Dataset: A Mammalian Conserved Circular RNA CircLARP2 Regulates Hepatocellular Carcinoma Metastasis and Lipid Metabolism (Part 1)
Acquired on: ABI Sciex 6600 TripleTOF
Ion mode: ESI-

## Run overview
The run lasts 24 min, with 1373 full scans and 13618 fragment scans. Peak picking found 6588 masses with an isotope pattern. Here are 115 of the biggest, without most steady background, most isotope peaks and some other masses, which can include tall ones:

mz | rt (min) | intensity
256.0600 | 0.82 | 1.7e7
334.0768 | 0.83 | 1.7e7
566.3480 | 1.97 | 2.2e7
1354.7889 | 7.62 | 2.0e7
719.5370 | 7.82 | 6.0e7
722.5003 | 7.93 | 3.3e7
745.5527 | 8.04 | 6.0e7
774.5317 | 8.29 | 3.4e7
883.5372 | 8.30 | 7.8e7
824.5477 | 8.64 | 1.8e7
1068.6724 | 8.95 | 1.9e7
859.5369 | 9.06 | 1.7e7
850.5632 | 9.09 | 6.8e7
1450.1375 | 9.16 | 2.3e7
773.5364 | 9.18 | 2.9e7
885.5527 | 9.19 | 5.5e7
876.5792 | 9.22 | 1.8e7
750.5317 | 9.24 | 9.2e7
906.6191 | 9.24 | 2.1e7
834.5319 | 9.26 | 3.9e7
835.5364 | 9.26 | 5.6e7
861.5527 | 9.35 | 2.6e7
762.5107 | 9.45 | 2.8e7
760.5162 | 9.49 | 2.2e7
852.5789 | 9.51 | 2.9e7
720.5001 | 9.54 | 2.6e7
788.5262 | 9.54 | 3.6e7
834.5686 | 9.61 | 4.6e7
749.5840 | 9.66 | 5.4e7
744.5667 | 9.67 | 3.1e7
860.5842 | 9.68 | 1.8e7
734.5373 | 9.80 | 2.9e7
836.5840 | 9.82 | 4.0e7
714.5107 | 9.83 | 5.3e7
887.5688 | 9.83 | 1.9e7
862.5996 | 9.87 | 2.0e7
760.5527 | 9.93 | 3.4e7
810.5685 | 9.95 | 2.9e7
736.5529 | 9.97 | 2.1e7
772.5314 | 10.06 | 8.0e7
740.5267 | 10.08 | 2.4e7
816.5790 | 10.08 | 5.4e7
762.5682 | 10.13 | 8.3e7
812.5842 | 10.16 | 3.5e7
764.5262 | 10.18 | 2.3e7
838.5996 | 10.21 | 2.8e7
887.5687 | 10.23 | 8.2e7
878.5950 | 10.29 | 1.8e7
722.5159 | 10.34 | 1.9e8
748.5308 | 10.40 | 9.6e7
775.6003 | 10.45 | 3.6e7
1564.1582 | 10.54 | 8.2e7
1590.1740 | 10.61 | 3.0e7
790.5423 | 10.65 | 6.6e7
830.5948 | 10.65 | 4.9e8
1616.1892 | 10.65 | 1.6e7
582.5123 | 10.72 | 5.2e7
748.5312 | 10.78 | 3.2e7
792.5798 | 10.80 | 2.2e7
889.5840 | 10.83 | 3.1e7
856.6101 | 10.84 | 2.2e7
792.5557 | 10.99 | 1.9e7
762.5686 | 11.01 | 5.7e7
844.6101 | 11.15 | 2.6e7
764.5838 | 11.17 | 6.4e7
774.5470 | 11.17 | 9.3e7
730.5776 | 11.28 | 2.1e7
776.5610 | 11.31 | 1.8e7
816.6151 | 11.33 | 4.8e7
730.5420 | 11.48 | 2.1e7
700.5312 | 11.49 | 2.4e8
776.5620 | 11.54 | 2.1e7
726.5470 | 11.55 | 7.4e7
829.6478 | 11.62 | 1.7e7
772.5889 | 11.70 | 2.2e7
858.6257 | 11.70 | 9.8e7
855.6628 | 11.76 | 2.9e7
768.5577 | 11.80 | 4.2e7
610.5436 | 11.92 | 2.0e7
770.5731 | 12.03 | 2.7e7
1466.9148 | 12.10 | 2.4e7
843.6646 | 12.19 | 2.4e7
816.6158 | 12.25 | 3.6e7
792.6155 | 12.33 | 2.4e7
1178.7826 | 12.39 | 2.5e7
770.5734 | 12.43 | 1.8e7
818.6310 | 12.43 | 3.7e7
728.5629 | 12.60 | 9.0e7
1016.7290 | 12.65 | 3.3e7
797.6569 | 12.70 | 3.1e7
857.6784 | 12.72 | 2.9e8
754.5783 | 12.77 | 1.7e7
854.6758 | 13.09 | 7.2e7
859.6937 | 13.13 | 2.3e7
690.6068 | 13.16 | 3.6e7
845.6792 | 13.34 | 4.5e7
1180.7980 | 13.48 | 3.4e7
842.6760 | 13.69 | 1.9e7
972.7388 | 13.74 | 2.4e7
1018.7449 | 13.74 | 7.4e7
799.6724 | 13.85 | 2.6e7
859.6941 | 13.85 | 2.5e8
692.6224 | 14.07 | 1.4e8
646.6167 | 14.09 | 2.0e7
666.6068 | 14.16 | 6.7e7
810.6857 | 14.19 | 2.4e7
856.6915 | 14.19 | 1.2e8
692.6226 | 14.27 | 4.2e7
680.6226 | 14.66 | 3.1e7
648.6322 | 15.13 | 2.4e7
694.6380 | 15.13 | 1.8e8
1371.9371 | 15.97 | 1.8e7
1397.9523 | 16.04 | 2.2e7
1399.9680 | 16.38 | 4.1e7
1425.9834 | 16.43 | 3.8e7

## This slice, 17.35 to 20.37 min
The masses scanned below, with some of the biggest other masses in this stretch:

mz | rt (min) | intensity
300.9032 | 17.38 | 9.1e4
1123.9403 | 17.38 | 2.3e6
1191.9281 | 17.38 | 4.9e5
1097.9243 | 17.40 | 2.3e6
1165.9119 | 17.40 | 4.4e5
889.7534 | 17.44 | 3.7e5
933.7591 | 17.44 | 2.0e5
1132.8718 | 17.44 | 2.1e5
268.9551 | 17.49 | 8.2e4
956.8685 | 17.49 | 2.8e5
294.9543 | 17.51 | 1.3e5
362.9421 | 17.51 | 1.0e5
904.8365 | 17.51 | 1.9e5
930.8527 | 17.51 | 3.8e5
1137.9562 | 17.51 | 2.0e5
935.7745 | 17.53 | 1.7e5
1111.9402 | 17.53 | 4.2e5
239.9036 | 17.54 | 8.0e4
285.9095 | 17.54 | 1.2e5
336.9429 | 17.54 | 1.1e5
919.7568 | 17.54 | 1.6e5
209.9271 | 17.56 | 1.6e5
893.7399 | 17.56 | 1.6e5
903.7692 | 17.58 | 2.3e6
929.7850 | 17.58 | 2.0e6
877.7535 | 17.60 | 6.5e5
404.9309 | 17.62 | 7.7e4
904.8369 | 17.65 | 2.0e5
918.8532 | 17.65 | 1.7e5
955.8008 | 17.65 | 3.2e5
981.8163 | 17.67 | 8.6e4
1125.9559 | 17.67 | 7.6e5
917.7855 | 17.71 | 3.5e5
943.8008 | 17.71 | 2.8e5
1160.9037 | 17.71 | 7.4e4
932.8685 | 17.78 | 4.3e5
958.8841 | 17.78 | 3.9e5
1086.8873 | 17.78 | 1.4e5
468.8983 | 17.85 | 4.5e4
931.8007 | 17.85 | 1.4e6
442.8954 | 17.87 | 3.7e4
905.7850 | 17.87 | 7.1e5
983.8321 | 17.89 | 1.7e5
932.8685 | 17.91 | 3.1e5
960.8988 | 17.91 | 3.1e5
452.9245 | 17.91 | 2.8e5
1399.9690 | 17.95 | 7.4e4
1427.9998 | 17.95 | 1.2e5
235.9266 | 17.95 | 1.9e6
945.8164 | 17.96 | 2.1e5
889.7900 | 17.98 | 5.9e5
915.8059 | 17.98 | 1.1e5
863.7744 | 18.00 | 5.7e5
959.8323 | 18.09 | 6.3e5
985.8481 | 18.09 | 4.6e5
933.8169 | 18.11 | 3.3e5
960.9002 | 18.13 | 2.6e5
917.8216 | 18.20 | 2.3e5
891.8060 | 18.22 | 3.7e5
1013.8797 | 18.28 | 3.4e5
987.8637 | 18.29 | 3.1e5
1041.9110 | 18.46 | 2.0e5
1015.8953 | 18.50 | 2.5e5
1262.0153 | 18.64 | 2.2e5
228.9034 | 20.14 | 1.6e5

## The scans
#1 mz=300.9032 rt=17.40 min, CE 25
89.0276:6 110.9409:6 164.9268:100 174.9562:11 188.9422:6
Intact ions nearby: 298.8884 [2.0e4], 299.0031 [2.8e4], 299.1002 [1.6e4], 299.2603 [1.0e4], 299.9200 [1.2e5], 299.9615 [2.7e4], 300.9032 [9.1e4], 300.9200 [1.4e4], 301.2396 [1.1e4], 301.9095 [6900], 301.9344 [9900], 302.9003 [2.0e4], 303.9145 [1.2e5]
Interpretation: Likely inorganic or metal-containing ion. (p = 0.80)

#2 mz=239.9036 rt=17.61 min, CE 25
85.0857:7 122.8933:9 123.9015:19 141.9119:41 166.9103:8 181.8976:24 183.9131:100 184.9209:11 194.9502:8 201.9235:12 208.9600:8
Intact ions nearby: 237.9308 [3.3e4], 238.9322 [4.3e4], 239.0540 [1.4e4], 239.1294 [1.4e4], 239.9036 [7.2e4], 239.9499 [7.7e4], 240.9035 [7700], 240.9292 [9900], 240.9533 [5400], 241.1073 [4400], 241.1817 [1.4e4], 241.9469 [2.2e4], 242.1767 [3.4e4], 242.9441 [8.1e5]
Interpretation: Likely inorganic or metal-containing ion. (p = 0.80) The spectrum may be mixed.

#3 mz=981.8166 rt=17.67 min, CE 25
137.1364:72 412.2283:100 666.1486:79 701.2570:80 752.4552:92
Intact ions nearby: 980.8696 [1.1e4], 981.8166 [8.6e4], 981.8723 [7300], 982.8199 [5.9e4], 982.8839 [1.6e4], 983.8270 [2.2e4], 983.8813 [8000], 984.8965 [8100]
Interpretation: Tentative composition C62H109O8-. Some main peaks are unassigned, so the spectrum may be mixed.

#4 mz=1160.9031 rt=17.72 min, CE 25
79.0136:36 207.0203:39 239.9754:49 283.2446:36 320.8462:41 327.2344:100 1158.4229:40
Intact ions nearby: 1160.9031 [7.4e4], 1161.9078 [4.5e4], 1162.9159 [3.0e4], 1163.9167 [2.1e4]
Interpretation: Tentatively the lipid PC 64:10 (C72H124NO8P, [M-H]-).

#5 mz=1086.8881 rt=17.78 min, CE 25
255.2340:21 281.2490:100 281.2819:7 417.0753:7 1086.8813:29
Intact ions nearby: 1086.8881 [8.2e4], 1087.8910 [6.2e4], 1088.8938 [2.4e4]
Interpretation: Probably PC 58:5, C66H122NO8P, as [M-H]-. (p = 0.81).
Peaks: m/z 1086.8813 C66H121NO8P- precursor; m/z 281.2490 C18H33O2-; m/z 255.2340 C16H31O2-

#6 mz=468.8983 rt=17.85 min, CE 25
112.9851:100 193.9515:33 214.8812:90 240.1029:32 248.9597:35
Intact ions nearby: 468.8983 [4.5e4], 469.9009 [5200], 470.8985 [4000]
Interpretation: Likely inorganic or metal-containing ion. (p = 0.65)

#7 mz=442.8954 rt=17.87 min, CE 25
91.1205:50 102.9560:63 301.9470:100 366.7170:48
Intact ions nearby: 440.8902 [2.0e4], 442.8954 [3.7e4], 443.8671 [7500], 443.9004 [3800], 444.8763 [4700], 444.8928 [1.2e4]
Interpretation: Likely inorganic or metal-containing ion. (p = 0.65)

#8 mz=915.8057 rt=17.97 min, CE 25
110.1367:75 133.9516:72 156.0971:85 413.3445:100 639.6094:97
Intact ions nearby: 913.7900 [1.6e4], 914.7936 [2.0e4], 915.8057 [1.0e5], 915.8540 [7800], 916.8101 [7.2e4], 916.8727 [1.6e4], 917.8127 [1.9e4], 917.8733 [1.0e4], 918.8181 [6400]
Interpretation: Tentative composition C58H107O7-.

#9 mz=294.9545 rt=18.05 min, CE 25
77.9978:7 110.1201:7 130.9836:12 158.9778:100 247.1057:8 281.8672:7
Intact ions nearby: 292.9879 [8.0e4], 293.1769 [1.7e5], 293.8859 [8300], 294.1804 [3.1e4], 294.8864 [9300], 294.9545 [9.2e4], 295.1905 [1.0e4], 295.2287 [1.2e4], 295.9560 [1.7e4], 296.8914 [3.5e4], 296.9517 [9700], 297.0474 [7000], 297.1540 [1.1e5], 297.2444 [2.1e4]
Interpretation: Likely inorganic or metal-containing ion. (p = 0.65)

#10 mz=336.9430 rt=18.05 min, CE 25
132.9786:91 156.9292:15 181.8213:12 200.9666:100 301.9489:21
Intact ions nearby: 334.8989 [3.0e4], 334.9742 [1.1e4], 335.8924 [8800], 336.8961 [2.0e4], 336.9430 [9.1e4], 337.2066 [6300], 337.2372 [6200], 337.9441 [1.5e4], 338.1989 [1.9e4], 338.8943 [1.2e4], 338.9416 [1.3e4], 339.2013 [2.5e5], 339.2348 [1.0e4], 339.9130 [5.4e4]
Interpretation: Likely inorganic or metal-containing ion. (p = 0.80)

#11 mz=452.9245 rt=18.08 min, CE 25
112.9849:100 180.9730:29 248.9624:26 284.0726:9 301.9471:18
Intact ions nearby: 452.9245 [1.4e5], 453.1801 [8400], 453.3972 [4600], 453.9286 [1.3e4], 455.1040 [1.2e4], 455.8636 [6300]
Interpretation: Likely inorganic or metal-containing ion. (p = 0.80)

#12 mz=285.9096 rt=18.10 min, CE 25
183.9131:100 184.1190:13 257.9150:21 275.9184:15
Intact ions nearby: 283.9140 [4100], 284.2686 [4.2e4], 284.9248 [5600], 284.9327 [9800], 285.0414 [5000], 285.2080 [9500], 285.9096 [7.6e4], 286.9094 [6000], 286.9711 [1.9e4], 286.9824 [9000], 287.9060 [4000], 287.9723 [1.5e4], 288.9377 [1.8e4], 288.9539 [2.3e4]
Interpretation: Likely inorganic or metal-containing ion. (p = 0.65)

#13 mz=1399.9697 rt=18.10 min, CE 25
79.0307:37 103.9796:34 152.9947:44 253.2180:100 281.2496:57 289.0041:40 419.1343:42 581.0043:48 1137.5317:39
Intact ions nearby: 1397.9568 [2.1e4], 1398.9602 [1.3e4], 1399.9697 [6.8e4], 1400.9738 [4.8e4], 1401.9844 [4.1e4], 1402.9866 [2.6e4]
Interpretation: Tentative composition C77H141O17P2-. (p = 0.55).
Peaks: m/z 289.0041 C10H11O6P2-; m/z 281.2496 C18H33O2-; m/z 253.2180 C16H29O2-

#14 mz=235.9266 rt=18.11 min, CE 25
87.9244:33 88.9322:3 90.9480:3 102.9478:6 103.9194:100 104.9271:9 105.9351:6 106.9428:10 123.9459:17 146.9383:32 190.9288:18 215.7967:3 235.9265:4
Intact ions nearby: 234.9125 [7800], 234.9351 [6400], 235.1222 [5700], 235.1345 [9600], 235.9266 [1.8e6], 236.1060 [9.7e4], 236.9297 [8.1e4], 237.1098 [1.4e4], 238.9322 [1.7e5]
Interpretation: Likely inorganic or metal-containing ion. (p = 0.80)

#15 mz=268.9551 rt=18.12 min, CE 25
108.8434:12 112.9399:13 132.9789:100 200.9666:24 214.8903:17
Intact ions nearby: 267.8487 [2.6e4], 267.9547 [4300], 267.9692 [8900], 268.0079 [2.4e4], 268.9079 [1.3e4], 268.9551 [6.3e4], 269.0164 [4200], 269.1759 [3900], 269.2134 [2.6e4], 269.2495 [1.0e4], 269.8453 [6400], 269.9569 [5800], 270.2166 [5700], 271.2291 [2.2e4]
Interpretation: Likely inorganic or metal-containing ion. (p = 0.65)

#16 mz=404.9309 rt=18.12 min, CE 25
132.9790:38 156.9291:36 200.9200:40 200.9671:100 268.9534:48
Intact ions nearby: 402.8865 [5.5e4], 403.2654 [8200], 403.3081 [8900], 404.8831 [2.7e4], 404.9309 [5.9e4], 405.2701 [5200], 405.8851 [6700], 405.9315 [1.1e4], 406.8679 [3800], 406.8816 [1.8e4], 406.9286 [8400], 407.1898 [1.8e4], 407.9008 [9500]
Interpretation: Likely inorganic or metal-containing ion. (p = 0.80)

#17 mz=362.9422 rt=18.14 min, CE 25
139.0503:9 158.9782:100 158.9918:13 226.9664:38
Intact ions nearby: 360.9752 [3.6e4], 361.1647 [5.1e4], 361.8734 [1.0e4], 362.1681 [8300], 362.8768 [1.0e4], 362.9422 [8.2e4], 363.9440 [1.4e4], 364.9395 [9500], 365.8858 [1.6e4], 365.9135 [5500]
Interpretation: Likely inorganic or metal-containing ion. (p = 0.65)

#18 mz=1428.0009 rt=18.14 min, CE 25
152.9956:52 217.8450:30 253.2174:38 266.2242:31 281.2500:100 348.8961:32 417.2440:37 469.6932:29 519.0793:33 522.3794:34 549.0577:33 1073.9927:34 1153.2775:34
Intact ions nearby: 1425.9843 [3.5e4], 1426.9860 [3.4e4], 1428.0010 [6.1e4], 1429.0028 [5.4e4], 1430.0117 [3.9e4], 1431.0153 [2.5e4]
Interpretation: Tentative composition C79H145O17P2-. (p = 0.65).
Peaks: m/z 417.2440 C28H33O3-; m/z 281.2500 C18H33O2-; m/z 253.2174 C16H29O2-; m/z 152.9956 C3H6O5P-

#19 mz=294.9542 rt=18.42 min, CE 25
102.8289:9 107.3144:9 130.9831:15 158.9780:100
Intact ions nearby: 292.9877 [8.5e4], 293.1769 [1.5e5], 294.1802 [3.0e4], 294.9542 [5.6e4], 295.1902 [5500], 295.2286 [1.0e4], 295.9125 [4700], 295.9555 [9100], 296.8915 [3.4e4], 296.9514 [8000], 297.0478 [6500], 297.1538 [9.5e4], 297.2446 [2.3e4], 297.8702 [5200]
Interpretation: Likely inorganic or metal-containing ion. This scan alone may not settle the call. (p = 0.78)

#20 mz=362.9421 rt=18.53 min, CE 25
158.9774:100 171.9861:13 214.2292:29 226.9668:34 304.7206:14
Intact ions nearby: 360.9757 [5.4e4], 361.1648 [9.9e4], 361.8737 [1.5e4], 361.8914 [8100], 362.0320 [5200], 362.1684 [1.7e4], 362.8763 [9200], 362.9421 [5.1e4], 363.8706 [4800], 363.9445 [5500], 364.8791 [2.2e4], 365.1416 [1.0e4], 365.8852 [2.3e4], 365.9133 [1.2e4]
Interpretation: Likely inorganic or metal-containing ion. (p = 0.65)

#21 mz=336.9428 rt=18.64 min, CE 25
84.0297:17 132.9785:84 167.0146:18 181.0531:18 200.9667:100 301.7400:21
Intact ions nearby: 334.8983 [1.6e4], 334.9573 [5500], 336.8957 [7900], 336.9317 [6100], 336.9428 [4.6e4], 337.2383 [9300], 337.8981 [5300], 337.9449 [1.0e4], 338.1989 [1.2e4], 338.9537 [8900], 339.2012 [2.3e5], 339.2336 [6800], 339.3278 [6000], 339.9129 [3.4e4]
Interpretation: Likely inorganic or metal-containing ion. (p = 0.65)

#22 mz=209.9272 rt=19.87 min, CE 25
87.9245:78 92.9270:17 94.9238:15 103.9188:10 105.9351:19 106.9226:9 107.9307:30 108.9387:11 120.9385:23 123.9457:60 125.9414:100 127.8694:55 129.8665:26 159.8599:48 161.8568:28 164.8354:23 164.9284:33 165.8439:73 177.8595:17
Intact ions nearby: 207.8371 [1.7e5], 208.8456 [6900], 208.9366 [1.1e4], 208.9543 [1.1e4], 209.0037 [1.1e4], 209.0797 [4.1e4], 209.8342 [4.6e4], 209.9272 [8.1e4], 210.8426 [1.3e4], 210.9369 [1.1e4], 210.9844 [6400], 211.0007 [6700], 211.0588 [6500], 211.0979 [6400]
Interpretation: Likely inorganic or metal-containing ion. (p = 0.80)

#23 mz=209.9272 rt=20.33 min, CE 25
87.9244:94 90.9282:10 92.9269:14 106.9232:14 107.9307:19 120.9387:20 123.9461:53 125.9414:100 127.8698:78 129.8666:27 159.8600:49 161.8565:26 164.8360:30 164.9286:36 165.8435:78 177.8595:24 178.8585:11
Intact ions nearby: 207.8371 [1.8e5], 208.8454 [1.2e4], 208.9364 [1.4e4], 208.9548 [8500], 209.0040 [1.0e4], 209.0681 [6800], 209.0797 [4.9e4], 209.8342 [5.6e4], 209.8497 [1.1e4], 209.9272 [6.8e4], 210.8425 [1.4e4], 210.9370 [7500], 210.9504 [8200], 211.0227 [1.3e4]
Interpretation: Likely inorganic or metal-containing ion. (p = 0.80)

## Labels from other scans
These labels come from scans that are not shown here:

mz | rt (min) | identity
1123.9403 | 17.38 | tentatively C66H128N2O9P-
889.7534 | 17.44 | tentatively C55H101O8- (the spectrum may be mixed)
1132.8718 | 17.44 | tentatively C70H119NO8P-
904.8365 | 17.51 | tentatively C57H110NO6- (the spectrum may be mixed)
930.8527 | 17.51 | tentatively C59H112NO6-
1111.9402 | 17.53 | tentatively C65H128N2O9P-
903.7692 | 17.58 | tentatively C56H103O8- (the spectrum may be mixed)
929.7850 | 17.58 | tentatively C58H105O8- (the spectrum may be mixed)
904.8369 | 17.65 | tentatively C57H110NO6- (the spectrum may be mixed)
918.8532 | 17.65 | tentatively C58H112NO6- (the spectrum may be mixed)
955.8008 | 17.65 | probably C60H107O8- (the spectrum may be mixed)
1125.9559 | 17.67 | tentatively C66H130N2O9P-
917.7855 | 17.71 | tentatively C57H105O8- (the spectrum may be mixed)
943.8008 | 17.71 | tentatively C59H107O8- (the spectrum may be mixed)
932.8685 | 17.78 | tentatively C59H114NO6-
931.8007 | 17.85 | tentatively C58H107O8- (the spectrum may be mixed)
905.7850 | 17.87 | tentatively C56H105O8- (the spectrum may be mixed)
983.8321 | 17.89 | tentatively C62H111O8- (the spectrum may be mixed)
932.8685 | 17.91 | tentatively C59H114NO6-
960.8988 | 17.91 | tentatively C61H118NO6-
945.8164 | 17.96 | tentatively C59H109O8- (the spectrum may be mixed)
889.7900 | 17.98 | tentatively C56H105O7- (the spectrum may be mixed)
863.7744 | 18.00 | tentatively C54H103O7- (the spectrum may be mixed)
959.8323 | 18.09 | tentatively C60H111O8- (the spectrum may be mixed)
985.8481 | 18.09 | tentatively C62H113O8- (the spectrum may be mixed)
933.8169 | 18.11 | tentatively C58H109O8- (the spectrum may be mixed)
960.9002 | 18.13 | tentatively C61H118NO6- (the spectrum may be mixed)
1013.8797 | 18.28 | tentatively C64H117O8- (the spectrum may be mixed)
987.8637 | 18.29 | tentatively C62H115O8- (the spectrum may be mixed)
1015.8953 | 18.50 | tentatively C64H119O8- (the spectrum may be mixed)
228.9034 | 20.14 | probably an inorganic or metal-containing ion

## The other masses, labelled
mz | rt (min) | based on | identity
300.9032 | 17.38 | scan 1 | probably an inorganic or metal-containing ion
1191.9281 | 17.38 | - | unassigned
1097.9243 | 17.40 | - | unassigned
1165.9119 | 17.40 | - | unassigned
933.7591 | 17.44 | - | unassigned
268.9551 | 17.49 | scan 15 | probably an inorganic or metal-containing ion
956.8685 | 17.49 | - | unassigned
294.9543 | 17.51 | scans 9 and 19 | probably an inorganic or metal-containing ion
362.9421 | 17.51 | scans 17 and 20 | probably an inorganic or metal-containing ion
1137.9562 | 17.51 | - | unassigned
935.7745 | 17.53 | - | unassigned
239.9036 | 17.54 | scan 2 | probably an inorganic or metal-containing ion
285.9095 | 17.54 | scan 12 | probably an inorganic or metal-containing ion
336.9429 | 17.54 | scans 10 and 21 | probably an inorganic or metal-containing ion
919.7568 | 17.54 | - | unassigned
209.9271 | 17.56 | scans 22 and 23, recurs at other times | probably an inorganic or metal-containing ion (perhaps background, or a peak's tail)
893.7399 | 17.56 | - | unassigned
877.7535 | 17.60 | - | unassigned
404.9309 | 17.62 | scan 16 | probably an inorganic or metal-containing ion
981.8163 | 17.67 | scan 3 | tentatively C62H109O8- (the spectrum may be mixed)
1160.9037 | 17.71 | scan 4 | tentatively PC 64:10, C72H124NO8P [M-H]-
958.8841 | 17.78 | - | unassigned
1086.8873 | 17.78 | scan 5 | likely PC 58:5, C66H122NO8P [M-H]-
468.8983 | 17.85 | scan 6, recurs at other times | probably an inorganic or metal-containing ion (perhaps background, or a peak's tail)
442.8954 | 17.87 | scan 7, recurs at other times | probably an inorganic or metal-containing ion (perhaps background, or a peak's tail)
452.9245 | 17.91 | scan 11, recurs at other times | probably an inorganic or metal-containing ion (perhaps background, or a peak's tail)
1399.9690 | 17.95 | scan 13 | tentatively C77H141O17P2-
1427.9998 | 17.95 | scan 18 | tentatively C79H145O17P2-
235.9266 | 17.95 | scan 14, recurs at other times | probably an inorganic or metal-containing ion (perhaps background, or a peak's tail)
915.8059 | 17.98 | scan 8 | tentatively C58H107O7-
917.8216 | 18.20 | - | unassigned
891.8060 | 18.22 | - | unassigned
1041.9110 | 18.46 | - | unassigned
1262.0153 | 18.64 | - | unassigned